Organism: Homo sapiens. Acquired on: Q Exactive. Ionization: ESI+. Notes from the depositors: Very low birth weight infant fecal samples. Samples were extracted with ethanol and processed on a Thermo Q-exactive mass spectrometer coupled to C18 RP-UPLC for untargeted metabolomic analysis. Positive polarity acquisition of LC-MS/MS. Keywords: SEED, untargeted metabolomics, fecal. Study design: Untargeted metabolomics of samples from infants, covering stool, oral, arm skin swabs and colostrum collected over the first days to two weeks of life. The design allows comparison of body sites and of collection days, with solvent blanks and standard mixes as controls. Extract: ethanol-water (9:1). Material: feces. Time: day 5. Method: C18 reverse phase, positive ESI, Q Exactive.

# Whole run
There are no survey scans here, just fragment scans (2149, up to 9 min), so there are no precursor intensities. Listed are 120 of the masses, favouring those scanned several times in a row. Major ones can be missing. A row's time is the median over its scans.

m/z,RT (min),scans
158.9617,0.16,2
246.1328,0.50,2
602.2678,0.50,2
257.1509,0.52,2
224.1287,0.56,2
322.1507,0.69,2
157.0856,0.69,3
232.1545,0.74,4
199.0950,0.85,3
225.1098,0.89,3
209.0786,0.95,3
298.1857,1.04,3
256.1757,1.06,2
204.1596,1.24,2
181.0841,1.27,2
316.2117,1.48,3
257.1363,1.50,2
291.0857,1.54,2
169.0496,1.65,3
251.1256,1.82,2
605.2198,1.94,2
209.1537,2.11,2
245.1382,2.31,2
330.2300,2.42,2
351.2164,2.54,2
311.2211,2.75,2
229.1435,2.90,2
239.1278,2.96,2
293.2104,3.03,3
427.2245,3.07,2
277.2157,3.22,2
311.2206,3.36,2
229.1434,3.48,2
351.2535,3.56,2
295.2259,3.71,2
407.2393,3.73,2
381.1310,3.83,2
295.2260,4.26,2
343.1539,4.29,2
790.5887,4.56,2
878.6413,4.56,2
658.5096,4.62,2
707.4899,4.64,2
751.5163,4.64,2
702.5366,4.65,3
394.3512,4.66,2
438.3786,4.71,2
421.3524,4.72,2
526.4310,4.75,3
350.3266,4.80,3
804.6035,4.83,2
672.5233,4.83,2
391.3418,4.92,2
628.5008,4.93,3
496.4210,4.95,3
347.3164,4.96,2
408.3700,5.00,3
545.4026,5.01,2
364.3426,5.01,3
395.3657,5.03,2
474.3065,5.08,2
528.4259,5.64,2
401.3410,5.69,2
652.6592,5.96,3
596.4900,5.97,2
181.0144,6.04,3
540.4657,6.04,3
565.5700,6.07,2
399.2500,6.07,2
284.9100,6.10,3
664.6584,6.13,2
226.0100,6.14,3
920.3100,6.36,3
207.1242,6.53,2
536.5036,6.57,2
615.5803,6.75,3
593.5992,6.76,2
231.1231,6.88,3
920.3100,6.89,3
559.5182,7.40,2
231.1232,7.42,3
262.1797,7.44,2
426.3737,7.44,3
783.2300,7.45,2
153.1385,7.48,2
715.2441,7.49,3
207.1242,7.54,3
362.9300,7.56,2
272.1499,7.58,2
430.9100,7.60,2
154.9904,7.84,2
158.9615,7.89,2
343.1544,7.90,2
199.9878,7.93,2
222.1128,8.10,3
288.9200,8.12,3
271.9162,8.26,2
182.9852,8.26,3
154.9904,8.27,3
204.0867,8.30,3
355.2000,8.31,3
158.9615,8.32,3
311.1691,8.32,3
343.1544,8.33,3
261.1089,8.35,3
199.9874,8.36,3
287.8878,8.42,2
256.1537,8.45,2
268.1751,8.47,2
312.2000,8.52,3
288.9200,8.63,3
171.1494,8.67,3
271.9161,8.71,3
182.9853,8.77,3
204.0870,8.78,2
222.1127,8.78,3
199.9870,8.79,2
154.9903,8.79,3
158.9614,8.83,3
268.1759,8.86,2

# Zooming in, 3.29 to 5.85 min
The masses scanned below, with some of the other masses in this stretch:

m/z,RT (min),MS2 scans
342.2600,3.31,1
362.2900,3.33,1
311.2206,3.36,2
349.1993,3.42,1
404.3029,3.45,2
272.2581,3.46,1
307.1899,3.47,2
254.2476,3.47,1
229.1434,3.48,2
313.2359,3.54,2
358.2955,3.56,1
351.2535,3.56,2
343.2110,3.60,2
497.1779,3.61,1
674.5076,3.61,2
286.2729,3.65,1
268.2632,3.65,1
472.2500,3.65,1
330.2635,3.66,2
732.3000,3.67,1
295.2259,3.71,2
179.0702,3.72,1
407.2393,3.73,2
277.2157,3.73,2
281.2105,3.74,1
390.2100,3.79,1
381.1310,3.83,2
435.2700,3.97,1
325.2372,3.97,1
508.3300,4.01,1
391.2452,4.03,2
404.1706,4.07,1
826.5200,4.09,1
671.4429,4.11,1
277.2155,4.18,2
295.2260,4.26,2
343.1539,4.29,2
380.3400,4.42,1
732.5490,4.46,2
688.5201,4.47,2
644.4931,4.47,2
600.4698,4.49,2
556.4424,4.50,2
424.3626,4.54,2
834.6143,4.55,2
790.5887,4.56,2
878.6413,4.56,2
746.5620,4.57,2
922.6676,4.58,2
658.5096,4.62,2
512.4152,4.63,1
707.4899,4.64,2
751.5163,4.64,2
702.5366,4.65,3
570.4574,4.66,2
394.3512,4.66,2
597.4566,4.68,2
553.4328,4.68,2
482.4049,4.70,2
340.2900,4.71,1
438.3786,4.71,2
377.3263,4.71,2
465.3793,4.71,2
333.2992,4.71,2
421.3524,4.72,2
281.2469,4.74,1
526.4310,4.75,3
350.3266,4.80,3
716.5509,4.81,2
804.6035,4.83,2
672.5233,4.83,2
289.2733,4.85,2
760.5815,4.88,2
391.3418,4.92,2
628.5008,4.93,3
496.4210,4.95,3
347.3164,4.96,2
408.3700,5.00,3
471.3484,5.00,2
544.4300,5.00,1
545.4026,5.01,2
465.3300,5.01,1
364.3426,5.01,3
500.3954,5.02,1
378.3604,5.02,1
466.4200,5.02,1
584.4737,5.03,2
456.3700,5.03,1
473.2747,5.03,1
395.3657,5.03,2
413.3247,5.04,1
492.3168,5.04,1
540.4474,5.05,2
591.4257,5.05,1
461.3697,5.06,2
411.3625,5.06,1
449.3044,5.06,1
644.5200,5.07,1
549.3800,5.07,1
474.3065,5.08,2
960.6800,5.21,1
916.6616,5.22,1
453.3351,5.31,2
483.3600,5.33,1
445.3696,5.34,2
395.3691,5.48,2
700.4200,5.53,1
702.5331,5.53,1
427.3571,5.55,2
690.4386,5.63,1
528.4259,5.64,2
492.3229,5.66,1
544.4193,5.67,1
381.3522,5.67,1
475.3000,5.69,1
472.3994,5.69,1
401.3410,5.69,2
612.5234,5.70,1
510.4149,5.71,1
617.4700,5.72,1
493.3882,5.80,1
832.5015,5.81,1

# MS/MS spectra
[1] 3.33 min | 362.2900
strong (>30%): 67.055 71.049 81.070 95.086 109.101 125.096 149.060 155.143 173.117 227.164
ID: Ion C19H40NO5+, likely [M+NH4]+ of C19H36O5; structure open. Confidence 0.96. Likely class: Fatty Acyls.
Peaks:
  67.055 C5H7+
  71.049 C4H7O+
  81.070 C6H9+
  95.086 C7H11+
  109.101 C8H13+
  125.096 C8H13O+
  149.060 C9H9O2+
  155.143 C10H19O+
  173.117 C9H17O3+

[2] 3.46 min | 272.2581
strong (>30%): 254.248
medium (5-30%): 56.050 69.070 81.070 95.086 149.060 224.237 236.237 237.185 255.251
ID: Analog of SPB 17:1;O2; mass difference -14.0157, -CH2. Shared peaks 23, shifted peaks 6. That gives C16H33NO2 ([M+H]+). The scaffold is a hypothesis.
Peaks:
  56.050 C3H6N+
  69.070 C5H9+
  81.070 C6H9+
  95.086 C7H11+
  224.237 C15H30N+
  236.237 C16H30N+
  254.248 C16H32NO+

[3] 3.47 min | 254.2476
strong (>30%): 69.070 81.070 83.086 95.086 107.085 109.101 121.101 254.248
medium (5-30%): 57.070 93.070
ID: Elutes with scan 2, and the two masses fit one molecule, C16H33NO2, as [M+H]+ there and [M+H-H2O]+ here. That would make the ion C16H32NO+.
Peaks:
  57.070 C4H9+
  69.070 C5H9+
  81.070 C6H9+
  83.086 C6H11+
  93.070 C7H9+
  95.086 C7H11+
  107.085 C8H11+
  109.101 C8H13+
  121.101 C9H13+
  254.248 C16H32NO+ (precursor)

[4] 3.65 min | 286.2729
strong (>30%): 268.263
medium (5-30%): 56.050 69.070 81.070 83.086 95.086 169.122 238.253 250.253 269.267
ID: Ion C17H36NO2+, likely [M+H]+ of C17H35NO2; structure open. Confidence 0.94.
Peaks:
  56.050 C3H6N+
  69.070 C5H9+
  81.070 C6H9+
  83.086 C6H11+
  95.086 C7H11+
  238.253 C16H32N+
  250.253 C17H32N+
  268.263 C17H34NO+

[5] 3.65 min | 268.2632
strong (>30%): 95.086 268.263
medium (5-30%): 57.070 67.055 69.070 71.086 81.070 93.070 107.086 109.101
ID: Elutes with scan 4, and together they fit one molecule, C17H35NO2, as [M+H]+ there and [M+H-H2O]+ here. The ion is then C17H34NO+.
Peaks:
  57.070 C4H9+
  67.055 C5H7+
  69.070 C5H9+
  71.086 C5H11+
  81.070 C6H9+
  93.070 C7H9+
  95.086 C7H11+
  107.086 C8H11+
  109.101 C8H13+
  268.263 C17H34NO+ (precursor)

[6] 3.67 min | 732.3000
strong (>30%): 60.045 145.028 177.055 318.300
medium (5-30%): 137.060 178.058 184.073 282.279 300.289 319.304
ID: Ion formula C40H46NO12+; adduct and structure open. Confidence 0.97. Likely class: Dibenzylbutane lignans.
Peaks:
  137.060 C8H9O2+
  145.028 C9H5O2+
  177.055 C10H9O3+

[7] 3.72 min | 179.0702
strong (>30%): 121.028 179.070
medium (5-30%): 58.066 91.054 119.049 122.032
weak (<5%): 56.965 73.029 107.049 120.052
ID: Level 3: related to the [M+H]+ ion of 4-Hydroxycoumarin, O=c1cc(O)c2ccccc2o1, with +CH4 (+16.0313 Da). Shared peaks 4, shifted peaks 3. Ion C10H11O3+, neutral C10H10O3. The link is tentative.
Peaks:
  91.054 C7H7+
  107.049 C7H7O+
  119.049 C8H7O+
  121.028 C7H5O2+
  179.070 C10H11O3+ (precursor)

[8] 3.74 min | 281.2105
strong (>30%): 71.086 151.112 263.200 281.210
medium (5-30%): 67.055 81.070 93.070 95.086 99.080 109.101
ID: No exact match. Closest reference: FA 18:1;O2 ([M+H-H2O]+ 297.2424), shifted by -16.0313 (-CH4). (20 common, 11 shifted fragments) Ion formula C17H29O3+. The scaffold is a hypothesis.
Peaks:
  67.055 C5H7+
  71.086 C5H11+
  81.070 C6H9+
  93.070 C7H9+
  95.086 C7H11+
  99.080 C6H11O+
  109.101 C8H13+
  151.112 C10H15O+
  263.200 C17H27O2+
  281.210 C17H29O3+ (precursor)

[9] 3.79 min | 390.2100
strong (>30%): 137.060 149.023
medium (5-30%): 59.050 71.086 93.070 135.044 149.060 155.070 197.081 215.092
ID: Ion C18H32NO8+, likely [M+NH4]+ of C18H28O8; structure open. Confidence 0.98.
Peaks:
  59.050 C3H7O+
  71.086 C5H11+
  93.070 C7H9+
  135.044 C8H7O2+
  137.060 C8H9O2+
  149.023 C8H5O3+
  149.060 C9H9O2+
  155.070 C8H11O3+
  197.081 C10H13O4+
  215.092 C10H15O5+

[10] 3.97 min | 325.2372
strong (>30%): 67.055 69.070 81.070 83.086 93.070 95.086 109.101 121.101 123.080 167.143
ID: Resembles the [M+H-2H2O]+ spectrum of 8-hydroxy-8-(3-octyloxiran-2-yl)octanoic acid (CCCCCCCCC1OC1C(O)CCCCCCC(=O)O, m/z 279.2319); the precursor differs by +CH2O2. 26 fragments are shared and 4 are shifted. That gives C19H33O4+. The scaffold is a hypothesis.
Peaks:
  67.055 C5H7+
  69.070 C5H9+
  81.070 C6H9+
  83.086 C6H11+
  93.070 C7H9+
  95.086 C7H11+
  109.101 C8H13+
  121.101 C9H13+
  123.080 C8H11O+

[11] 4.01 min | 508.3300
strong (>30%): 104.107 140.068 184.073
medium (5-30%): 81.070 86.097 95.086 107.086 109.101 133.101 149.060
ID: By mass alone: 133.101 C10H13+, 109.101 C8H13+, 107.086 C8H11+, 104.107 C5H14NO+, 95.086 C7H11+, 86.097 C5H12N+, 81.070 C6H9+. Often a marker: 104.107 (choline); isomers are possible. No confident formula. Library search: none.

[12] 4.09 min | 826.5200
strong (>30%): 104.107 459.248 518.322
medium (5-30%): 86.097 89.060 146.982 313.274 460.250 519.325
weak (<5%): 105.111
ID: By mass alone: 104.107 C5H14NO+, 89.060 C4H9O2+, 86.097 C5H12N+. Often a marker: 104.107 (choline); isomers are possible. No confident formula. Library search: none.

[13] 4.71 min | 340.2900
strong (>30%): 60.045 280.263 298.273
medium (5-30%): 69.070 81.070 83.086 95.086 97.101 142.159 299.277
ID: By mass alone: 97.101 C7H13+, 95.086 C7H11+, 83.086 C6H11+, 81.070 C6H9+, 69.070 C5H9+, 60.045 C2H6NO+. No confident formula. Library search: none.

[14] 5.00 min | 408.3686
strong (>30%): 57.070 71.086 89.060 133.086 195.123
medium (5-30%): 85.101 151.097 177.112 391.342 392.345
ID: [M+NH4]+ of C22H46O5; a weak lead is 2-[2-[2-(2-tetradecoxyethoxy)ethoxy]ethoxy]ethanol, CCCCCCCCCCCCCCOCCOCCOCCOCCO or something close to it. Confidence 0.69. Likely class: Organooxygen compounds.
Peaks:
  57.070 C4H9+
  71.086 C5H11+
  85.101 C6H13+
  151.097 C6H15O4+
  195.123 C8H19O5+
  391.342 C22H47O5+

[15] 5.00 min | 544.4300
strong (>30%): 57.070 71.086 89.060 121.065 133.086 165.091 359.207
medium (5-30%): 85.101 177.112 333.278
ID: By mass alone: 89.060 C4H9O2+, 85.101 C6H13+, 71.086 C5H11+, 57.070 C4H9+. Often a marker: 89.060 (polyethylene glycol unit); isomers are possible. Tentative formulas, best first: C29H58N3O6+ 0.10. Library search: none.

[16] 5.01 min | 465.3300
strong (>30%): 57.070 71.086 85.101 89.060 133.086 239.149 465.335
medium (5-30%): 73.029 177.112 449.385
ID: By mass alone: 89.060 C4H9O2+, 85.101 C6H13+, 73.029 C3H5O2+, 71.086 C5H11+, 57.070 C4H9+. Often a marker: 89.060 (polyethylene glycol unit); isomers are possible. No confident formula. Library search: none.

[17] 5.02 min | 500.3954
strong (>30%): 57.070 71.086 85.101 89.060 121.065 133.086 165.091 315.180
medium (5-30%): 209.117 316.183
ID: [M+NH4]+ of C28H50O6; a weak lead is CCCCCCCCCCCCc1ccc(OCCOCCOCCOCCOCCO)cc1 or something close to it. Confidence 0.51. Likely class: Benzene and substituted derivatives.
Peaks:
  57.070 C4H9+
  71.086 C5H11+
  85.101 C6H13+
  121.065 C8H9O+
  165.091 C10H13O2+
  209.117 C12H17O3+
  315.180 C16H27O6+
Possible structures for C28H50O6 [M+NH4]+ (probability):
  CCCCCCCCCCCCc1ccc(OCCOCCOCCOCCOCCO)cc1: 0.17
  CCCCCCCCCC(C)(C)c1ccc(OCCOCCOCCOCCOCCO)cc1 (in silico): 0.05
  not listed: 0.78

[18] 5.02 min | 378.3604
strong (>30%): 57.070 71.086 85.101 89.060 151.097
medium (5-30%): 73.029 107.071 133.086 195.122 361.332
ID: [M+NH4]+ of C21H44O4; a weak lead is 2-[2-(2-pentadecoxyethoxy)ethoxy]ethanol, CCCCCCCCCCCCCCCOCCOCCOCCO or something close to it. This scan alone may not settle the call. Confidence 0.51.
Peaks:
  57.070 C4H9+
  71.086 C5H11+
  73.029 C3H5O2+
  85.101 C6H13+
  107.071 C4H11O3+
  151.097 C6H15O4+
  361.332 C21H45O4+

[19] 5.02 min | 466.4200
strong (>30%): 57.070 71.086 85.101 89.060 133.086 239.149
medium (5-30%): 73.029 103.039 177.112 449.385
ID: By mass alone: 103.039 C4H7O3+, 89.060 C4H9O2+, 85.101 C6H13+, 73.029 C3H5O2+, 71.086 C5H11+, 57.070 C4H9+. Often a marker: 89.060 (polyethylene glycol unit); isomers are possible. No confident formula. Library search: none.

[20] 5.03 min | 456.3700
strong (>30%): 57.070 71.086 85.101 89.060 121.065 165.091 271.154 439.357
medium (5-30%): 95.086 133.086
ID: By mass alone: 95.086 C7H11+, 89.060 C4H9O2+, 85.101 C6H13+, 71.086 C5H11+, 57.070 C4H9+. Often a marker: 89.060 (polyethylene glycol unit); isomers are possible. No confident formula. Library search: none.

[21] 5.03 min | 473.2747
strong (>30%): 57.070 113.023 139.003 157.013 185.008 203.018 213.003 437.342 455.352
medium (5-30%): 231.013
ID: Ion C24H41O9+, likely [M+H]+ of C24H40O9; structure open. Confidence 0.81.
Peaks:
  57.070 C4H9+
  113.023 C5H5O3+
  157.013 C6H5O5+
  185.008 C7H5O6+
  203.018 C7H7O7+
  213.003 C8H5O7+
  231.013 C8H7O8+

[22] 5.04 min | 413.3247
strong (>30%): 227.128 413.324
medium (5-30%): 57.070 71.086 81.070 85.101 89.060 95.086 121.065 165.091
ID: Appears at about the same time as scan 14, and the two masses fit one molecule, C22H46O5, as [M+NH4]+ there and [M+Na]+ here. That would make the ion C22H46NaO5+.
Peaks:
  57.070 C4H9+
  71.086 C5H11+
  81.070 C6H9+
  85.101 C6H13+
  95.086 C7H11+
  121.065 C8H9O+
  413.324 C22H46NaO5+ (precursor)

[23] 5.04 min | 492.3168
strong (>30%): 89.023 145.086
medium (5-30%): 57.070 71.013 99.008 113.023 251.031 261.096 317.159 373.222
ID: Ion C24H46NO9+, likely [M+NH4]+ of C24H42O9; structure open. Confidence 0.89.
Peaks:
  57.070 C4H9+
  71.013 C3H3O2+
  89.023 C3H5O3+
  99.008 C4H3O3+
  113.023 C5H5O3+
  145.086 C7H13O3+
  261.096 C11H17O7+
  317.159 C15H25O7+
  373.222 C19H33O7+
Possible structures for C24H42O9 [M+NH4]+ (probability):
  CCCCOC(=O)CC(OC(CC(=O)OCCCC)C(=O)OCCCC)C(=O)OCCCC (in silico): 0.11
  not listed: 0.89

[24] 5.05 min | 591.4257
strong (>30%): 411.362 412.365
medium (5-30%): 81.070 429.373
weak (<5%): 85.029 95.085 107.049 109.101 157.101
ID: [M+H]+ of C35H58O7; a weak lead is CCC(CCC(C)C1CCC2C3C(=O)C=C4CC(OC5OC(CO)C(O)C(O)C5O)CCC4(C)C3CCC12C)C(C)C or something close to it. Confidence 0.67. Likely class: Steroids and steroid derivatives.
Peaks:
  81.070 C6H9+
  411.362 C29H47O+
  429.373 C29H49O2+

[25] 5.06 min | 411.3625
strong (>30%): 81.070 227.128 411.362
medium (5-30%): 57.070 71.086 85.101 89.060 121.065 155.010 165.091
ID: Ion formula probably C29H47O+. Confidence 0.54.
Peaks:
  57.070 C4H9+
  71.086 C5H11+
  81.070 C6H9+
  85.101 C6H13+
  121.065 C8H9O+
  411.362 C29H47O+ (precursor)
Possible structures for C29H46O [M+H]+ (probability):
  Stigmasta-3,5-dien-7-one, CCC(CCC(C)C1CCC2C3C(=O)C=C4C=CCCC4(C)C3CCC12C)C(C)C: 0.34
  CCC(CCC(C)C1CCC2C3=CC=C4CC(O)C=CC4(C)C3CCC21C)C(C)C: 0.04
  not listed: 0.62

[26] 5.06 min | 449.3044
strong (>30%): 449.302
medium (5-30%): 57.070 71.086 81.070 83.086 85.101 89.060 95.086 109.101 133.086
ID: Ion C28H42NaO3+, likely [M+Na]+ of C28H42O3; structure open. Another ion of the same compound would help confirm this. Confidence 0.90.
Peaks:
  57.070 C4H9+
  71.086 C5H11+
  81.070 C6H9+
  83.086 C6H11+
  85.101 C6H13+
  95.086 C7H11+
  109.101 C8H13+
  449.302 C28H42NaO3+ (precursor)

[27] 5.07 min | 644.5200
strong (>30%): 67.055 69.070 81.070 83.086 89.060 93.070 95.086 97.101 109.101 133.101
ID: By mass alone: 133.101 C10H13+, 109.101 C8H13+, 97.101 C7H13+, 95.086 C7H11+, 93.070 C7H9+, 89.060 C4H9O2+, 83.086 C6H11+, 81.070 C6H9+, 69.070 C5H9+, 67.055 C5H7+. Often a marker: 89.060 (polyethylene glycol unit); isomers are possible. No confident formula. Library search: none.

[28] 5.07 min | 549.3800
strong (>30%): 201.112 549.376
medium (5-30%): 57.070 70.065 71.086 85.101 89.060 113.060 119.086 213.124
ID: By mass alone: 119.086 C9H11+, 89.060 C4H9O2+, 85.101 C6H13+, 71.086 C5H11+, 70.065 C4H8N+, 57.070 C4H9+. Often a marker: 89.060 (polyethylene glycol unit), 70.065 (proline immonium); isomers are possible. No confident formula. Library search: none.

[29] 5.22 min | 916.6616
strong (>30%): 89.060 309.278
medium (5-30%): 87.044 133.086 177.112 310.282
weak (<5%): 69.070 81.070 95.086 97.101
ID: [M+NH4]+ of C46H90O16; a weak lead is CCCCCCCCC=CCCCCCCCC(=O)OCCOCCOCCOCCOCCOCCOCCOCCOCCOCCOCCOCCOCCOCCO or something close to it. This scan alone may not settle the call. Confidence 0.69.
Peaks:
  69.070 C5H9+
  87.044 C4H7O2+
  89.060 C4H9O2+
  133.086 C6H13O3+
  177.112 C8H17O4+
  309.278 C20H37O2+

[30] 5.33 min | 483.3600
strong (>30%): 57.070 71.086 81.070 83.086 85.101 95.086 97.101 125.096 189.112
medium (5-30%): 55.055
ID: By mass alone: 97.101 C7H13+, 95.086 C7H11+, 85.101 C6H13+, 83.086 C6H11+, 81.070 C6H9+, 71.086 C5H11+, 57.070 C4H9+, 55.055 C4H7+. No confident formula. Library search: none.

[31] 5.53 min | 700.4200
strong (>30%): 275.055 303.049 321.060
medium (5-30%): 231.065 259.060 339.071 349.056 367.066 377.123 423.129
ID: Ion C36H62NO12+, likely [M+NH4]+ of C36H58O12; structure open. Confidence 0.72.
Peaks:
  231.065 C13H11O4+
  259.060 C14H11O5+
  275.055 C14H11O6+
  303.049 C15H11O7+
  321.060 C15H13O8+
  339.071 C15H15O9+
  349.056 C16H13O9+
  367.066 C16H15O10+
  377.123 C19H21O8+

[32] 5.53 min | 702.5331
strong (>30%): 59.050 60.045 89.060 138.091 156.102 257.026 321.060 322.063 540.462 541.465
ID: By mass alone: 89.060 C4H9O2+, 60.045 C2H6NO+, 59.050 C3H7O+. Often a marker: 89.060 (polyethylene glycol unit); isomers are possible. No confident formula. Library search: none.

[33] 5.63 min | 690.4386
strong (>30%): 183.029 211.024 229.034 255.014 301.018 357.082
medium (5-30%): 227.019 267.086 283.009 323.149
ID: No confident formula. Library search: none.

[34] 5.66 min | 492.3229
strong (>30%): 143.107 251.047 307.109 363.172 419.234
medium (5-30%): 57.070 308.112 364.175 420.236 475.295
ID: Ion formula probably C28H47NO4P+. Confidence 0.51.
Peaks:
  57.070 C4H9+
  251.047 C12H12O4P+
  307.109 C16H20O4P+
  363.172 C20H28O4P+
  419.234 C24H36O4P+
  475.295 C28H44O4P+
Possible structures for C28H43O4P [M+NH4]+ (probability):
  bis(2,4-ditert-butylphenyl) hydrogen phosphate, CC(C)(C)c1ccc(OP(=O)(O)Oc2ccc(C(C)(C)C)cc2C(C)(C)C)c(C(C)(C)C)c1: 0.34
  not listed: 0.66

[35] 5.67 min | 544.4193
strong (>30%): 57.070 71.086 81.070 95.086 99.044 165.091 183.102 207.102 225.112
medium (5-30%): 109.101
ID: Ion C30H58NO7+, likely [M+NH4]+ of C30H54O7; structure open. Confidence 0.85.
Peaks:
  57.070 C4H9+
  71.086 C5H11+
  81.070 C6H9+
  95.086 C7H11+
  99.044 C5H7O2+
  109.101 C8H13+
  165.091 C10H13O2+
  183.102 C10H15O3+
  207.102 C12H15O3+
  225.112 C12H17O4+

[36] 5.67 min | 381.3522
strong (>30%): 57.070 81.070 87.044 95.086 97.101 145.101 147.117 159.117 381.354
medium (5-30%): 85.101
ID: By mass alone: 159.117 C12H15+, 147.117 C11H15+, 145.101 C11H13+, 97.101 C7H13+, 95.086 C7H11+, 87.044 C4H7O2+, 85.101 C6H13+, 81.070 C6H9+, 57.070 C4H9+. No confident formula. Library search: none.

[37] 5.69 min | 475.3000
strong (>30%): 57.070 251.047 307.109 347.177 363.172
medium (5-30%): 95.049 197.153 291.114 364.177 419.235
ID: Ion C28H44O4P+, likely [M+H]+ of C28H43O4P; structure open. Confidence 0.85. Likely class: Organic phosphoric acids and derivatives.
Peaks:
  57.070 C4H9+
  95.049 C6H7O+
  251.047 C12H12O4P+
  291.114 C16H20O3P+
  307.109 C16H20O4P+
  347.177 C20H28O3P+
  363.172 C20H28O4P+
  419.235 C24H36O4P+

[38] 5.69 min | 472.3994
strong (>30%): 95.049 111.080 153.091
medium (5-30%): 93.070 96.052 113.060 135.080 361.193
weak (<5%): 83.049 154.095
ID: Ion C27H54NO5+, likely [M+NH4]+ of C27H50O5; structure open. This scan alone may not settle the call. Confidence 0.73.
Peaks:
  83.049 C5H7O+
  93.070 C7H9+
  95.049 C6H7O+
  111.080 C7H11O+
  113.060 C6H9O2+
  135.080 C9H11O+
  153.091 C9H13O2+

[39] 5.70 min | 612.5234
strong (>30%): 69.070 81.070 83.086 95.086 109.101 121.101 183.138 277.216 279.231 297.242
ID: Ion formula probably C36H70NO6+. Confidence 0.56.
Peaks:
  69.070 C5H9+
  81.070 C6H9+
  83.086 C6H11+
  95.086 C7H11+
  109.101 C8H13+
  121.101 C9H13+
  183.138 C11H19O2+
  277.216 C18H29O2+
  279.231 C18H31O2+
  297.242 C18H33O3+

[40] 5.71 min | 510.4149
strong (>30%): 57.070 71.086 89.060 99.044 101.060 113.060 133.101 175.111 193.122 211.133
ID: Ion C30H56NO5+, likely [M+NH4]+ of C30H52O5; structure open. Confidence 0.90.
Peaks:
  57.070 C4H9+
  71.086 C5H11+
  99.044 C5H7O2+
  101.060 C5H9O2+
  113.060 C6H9O2+
  133.101 C10H13+
  175.111 C12H15O+
  193.122 C12H17O2+
  211.133 C12H19O3+

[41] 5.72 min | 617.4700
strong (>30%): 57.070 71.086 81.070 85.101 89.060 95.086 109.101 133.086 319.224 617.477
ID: Ion formula probably C36H66NaO6+.
Peaks:
  57.070 C4H9+
  71.086 C5H11+
  81.070 C6H9+
  85.101 C6H13+
  95.086 C7H11+
  109.101 C8H13+
  319.224 C18H32NaO3+
  617.477 C36H66NaO6+ (precursor)

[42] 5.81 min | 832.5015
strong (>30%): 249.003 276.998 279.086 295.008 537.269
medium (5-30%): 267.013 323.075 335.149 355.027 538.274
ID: No confident formula. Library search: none.

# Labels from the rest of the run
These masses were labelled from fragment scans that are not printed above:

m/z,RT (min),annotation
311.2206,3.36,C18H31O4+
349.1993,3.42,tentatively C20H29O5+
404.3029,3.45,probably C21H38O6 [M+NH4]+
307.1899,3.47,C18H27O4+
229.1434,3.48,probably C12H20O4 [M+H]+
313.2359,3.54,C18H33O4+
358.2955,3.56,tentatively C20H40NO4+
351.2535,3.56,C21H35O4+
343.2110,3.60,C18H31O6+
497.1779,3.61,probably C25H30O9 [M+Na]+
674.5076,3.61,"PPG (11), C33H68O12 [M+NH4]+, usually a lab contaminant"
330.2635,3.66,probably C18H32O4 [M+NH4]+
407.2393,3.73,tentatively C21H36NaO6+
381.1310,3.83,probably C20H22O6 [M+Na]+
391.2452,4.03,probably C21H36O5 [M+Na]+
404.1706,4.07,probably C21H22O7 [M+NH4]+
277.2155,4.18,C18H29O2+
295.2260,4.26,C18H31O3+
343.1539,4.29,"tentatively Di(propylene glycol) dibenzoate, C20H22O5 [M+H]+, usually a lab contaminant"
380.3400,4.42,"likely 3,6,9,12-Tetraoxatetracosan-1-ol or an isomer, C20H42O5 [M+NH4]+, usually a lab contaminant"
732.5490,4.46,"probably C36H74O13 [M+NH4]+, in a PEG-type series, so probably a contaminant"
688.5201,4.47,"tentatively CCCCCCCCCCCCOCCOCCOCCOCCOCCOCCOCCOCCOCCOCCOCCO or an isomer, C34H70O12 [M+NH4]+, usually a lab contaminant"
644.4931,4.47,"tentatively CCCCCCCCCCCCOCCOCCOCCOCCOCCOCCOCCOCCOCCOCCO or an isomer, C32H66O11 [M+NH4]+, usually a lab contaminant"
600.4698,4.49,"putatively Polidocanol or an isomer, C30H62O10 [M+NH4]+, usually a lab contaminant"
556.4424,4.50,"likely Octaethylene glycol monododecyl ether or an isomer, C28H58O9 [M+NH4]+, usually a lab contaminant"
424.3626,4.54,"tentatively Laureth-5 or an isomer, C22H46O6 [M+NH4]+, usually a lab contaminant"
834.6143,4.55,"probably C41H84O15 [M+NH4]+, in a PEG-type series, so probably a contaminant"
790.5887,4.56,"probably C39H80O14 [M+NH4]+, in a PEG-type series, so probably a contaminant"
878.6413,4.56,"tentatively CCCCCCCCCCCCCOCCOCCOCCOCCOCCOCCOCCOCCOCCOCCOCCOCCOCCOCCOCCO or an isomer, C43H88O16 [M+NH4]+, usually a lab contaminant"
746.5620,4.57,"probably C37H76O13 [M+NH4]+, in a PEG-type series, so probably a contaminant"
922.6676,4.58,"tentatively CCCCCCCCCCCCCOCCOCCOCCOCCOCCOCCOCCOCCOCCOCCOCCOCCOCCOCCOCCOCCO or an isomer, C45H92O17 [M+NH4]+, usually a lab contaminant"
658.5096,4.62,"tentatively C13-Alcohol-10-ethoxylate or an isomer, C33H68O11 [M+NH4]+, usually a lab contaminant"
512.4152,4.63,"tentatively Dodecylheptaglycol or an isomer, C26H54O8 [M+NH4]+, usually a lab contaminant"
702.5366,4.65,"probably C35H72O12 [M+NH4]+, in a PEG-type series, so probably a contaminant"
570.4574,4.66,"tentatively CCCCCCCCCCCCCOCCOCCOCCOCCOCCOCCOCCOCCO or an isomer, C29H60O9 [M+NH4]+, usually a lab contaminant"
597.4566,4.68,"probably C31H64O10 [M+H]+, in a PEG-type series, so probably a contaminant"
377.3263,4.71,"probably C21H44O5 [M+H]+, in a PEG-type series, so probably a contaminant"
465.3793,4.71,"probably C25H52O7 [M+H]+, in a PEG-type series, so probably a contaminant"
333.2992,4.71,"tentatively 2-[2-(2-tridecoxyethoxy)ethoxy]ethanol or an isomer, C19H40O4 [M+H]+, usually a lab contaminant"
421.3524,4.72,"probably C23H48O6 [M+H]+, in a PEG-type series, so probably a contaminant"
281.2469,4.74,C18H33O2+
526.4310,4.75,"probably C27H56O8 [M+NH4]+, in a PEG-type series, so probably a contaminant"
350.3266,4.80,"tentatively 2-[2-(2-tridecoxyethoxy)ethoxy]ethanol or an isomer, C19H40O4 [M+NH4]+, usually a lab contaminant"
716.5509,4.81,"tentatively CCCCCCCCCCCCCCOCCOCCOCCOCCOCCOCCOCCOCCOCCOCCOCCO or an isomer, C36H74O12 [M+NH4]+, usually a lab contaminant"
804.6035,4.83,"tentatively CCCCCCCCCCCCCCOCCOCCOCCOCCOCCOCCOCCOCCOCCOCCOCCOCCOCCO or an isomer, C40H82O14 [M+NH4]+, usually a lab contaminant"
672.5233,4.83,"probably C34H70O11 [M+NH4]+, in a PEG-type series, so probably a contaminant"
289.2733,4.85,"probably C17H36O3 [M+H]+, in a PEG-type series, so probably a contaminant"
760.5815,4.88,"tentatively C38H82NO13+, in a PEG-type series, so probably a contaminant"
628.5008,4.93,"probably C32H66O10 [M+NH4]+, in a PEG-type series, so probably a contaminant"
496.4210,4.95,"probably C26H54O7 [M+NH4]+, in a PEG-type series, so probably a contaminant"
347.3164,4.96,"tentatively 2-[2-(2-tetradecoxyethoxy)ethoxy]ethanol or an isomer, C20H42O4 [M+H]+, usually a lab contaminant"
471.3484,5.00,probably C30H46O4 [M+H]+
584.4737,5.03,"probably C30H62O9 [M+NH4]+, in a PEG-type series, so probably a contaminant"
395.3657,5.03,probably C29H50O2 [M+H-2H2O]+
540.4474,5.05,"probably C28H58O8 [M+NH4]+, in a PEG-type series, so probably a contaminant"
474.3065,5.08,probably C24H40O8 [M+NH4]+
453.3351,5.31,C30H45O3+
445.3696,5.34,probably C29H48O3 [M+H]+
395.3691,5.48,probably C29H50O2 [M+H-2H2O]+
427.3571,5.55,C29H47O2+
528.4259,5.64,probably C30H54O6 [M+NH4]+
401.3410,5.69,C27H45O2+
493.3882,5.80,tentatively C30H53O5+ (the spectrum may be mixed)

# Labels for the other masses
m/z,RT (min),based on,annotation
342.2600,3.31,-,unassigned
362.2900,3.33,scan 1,probably C19H36O5 [M+NH4]+
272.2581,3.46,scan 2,probably C16H33NO2 [M+H]+
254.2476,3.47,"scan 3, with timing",probably [M+H-H2O]+ of the molecule that gives 272.2581 (C16H33NO2)
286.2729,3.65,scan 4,probably C17H35NO2 [M+H]+
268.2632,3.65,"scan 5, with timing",probably [M+H-H2O]+ of the molecule that gives 286.2729 (C17H35NO2)
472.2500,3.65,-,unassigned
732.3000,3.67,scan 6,C40H46NO12+
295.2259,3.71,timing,probably [M+H-H2O]+ of the molecule that gives 330.2635 (C18H32O4)
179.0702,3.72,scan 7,probably C10H10O3 [M+H]+
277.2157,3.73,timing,probably [M+H-2H2O]+ of the molecule that gives 330.2635 (C18H32O4)
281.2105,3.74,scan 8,C17H29O3+
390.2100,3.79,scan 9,probably C18H28O8 [M+NH4]+
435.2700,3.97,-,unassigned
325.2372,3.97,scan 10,C19H33O4+
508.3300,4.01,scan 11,unassigned
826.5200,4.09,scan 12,unassigned
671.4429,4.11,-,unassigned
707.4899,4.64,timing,"probably [M+Na]+ of the molecule that gives 702.5366 (C35H72O12), in a PEG-type series, so probably a contaminant"
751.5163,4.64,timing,"probably [M+Na]+ of the molecule that gives 746.5620 (C37H76O13), in a PEG-type series, so probably a contaminant"
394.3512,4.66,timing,"probably [M+NH4]+ of the molecule that gives 377.3263 (C21H44O5), in a PEG-type series, so probably a contaminant"
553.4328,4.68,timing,"probably [M+H]+ of the molecule that gives 570.4574 (tentatively CCCCCCCCCCCCCOCCOCCOCCOCCOCCOCCOCCOCCO or an isomer), usually a lab contaminant"
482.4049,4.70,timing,"probably [M+NH4]+ of the molecule that gives 465.3793 (C25H52O7), in a PEG-type series, so probably a contaminant"
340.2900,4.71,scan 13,unassigned
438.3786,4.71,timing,"probably [M+NH4]+ of the molecule that gives 421.3524 (C23H48O6), in a PEG-type series, so probably a contaminant"
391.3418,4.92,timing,"probably [M+H]+ of the molecule that gives 408.3700 (C22H46O5), usually a lab contaminant"
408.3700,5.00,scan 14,"tentatively 2-[2-[2-(2-tetradecoxyethoxy)ethoxy]ethoxy]ethanol or an isomer, C22H46O5 [M+NH4]+, usually a lab contaminant"
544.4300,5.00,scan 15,unassigned
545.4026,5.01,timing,"probably [M+Na]+ of the molecule that gives 540.4474 (C28H58O8), in a PEG-type series, so probably a contaminant"
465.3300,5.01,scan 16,unassigned
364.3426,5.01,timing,"probably [M+NH4]+ of the molecule that gives 347.3164 (tentatively 2-[2-(2-tetradecoxyethoxy)ethoxy]ethanol or an isomer), usually a lab contaminant"
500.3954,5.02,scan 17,"tentatively CCCCCCCCCCCCc1ccc(OCCOCCOCCOCCOCCO)cc1 or an isomer, C28H50O6 [M+NH4]+, usually a lab contaminant"
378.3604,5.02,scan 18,"tentatively 2-[2-(2-pentadecoxyethoxy)ethoxy]ethanol or an isomer, C21H44O4 [M+NH4]+, usually a lab contaminant"
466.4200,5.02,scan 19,unassigned
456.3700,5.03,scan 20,unassigned
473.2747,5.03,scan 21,probably C24H40O9 [M+H]+
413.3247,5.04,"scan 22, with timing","probably [M+Na]+ of the molecule that gives 408.3700 (C22H46O5), usually a lab contaminant"
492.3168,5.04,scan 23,probably C24H42O9 [M+NH4]+
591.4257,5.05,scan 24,"tentatively CCC(CCC(C)C1CCC2C3C(=O)C=C4CC(OC5OC(CO)C(O)C(O)C5O)CCC4(C)C3CCC12C)C(C)C or an isomer, C35H58O7 [M+H]+"
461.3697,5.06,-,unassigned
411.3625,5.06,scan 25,tentatively C29H47O+
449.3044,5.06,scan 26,probably C28H42O3 [M+Na]+
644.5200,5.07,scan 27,unassigned
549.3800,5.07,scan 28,unassigned
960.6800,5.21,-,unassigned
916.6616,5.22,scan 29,"tentatively CCCCCCCCC=CCCCCCCCC(=O)OCCOCCOCCOCCOCCOCCOCCOCCOCCOCCOCCOCCOCCOCCO or an isomer, C46H90O16 [M+NH4]+, usually a lab contaminant"
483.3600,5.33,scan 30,unassigned
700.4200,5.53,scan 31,probably C36H58O12 [M+NH4]+
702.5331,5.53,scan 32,unassigned
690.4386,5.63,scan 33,unassigned
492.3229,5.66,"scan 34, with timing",probably [M+NH4]+ of the molecule that gives 475.3000 (C28H43O4P)
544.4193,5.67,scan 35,probably C30H54O7 [M+NH4]+
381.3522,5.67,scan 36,unassigned
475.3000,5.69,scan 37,probably C28H43O4P [M+H]+
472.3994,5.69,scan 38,probably C27H50O5 [M+NH4]+
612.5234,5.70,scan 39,tentatively C36H70NO6+
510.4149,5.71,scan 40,probably C30H52O5 [M+NH4]+
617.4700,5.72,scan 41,tentatively C36H66NaO6+
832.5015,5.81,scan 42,unassigned

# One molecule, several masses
- At 3.46 min, 2 masses probably come from one molecule, C16H33NO2: 272.2581 [M+H]+ and 254.2476 [M+H-H2O]+.
- At 3.65 min, 2 masses probably come from one molecule, C17H35NO2: 286.2729 [M+H]+ and 268.2632 [M+H-H2O]+.
- At 3.66 min, 3 masses probably come from one molecule, C18H32O4: 330.2635 [M+NH4]+, 295.2259 [M+H-H2O]+ and 277.2157 [M+H-2H2O]+.
- At 4.57 min, 2 masses probably come from one molecule, C37H76O13, in a PEG-type series, so probably a contaminant: 746.5620 [M+NH4]+ and 751.5163 [M+Na]+.
- At 4.65 min, 2 masses probably come from one molecule, C35H72O12, in a PEG-type series, so probably a contaminant: 702.5366 [M+NH4]+ and 707.4899 [M+Na]+.
- At 4.66 min, 2 masses probably come from one molecule, tentatively CCCCCCCCCCCCCOCCOCCOCCOCCOCCOCCOCCOCCO or an isomer (C29H60O9), usually a lab contaminant: 570.4574 [M+NH4]+ and 553.4328 [M+H]+.
- At 4.71 min, 2 masses probably come from one molecule, C21H44O5, in a PEG-type series, so probably a contaminant: 377.3263 [M+H]+ and 394.3512 [M+NH4]+.
- At 4.71 min, 2 masses probably come from one molecule, C25H52O7, in a PEG-type series, so probably a contaminant: 465.3793 [M+H]+ and 482.4049 [M+NH4]+.
- At 4.72 min, 2 masses probably come from one molecule, C23H48O6, in a PEG-type series, so probably a contaminant: 421.3524 [M+H]+ and 438.3786 [M+NH4]+.
- At 4.96 min, 2 masses probably come from one molecule, tentatively 2-[2-(2-tetradecoxyethoxy)ethoxy]ethanol or an isomer (C20H42O4), usually a lab contaminant: 347.3164 [M+H]+ and 364.3426 [M+NH4]+.
- At 5.00 min, 3 masses probably come from one molecule, tentatively 2-[2-[2-(2-tetradecoxyethoxy)ethoxy]ethoxy]ethanol or an isomer (C22H46O5), usually a lab contaminant: 408.3700 [M+NH4]+, 391.3418 [M+H]+ and 413.3247 [M+Na]+.
- At 5.05 min, 2 masses probably come from one molecule, C28H58O8, in a PEG-type series, so probably a contaminant: 540.4474 [M+NH4]+ and 545.4026 [M+Na]+.
- At 5.69 min, 2 masses probably come from one molecule, C28H43O4P: 475.3000 [M+H]+ and 492.3229 [M+NH4]+.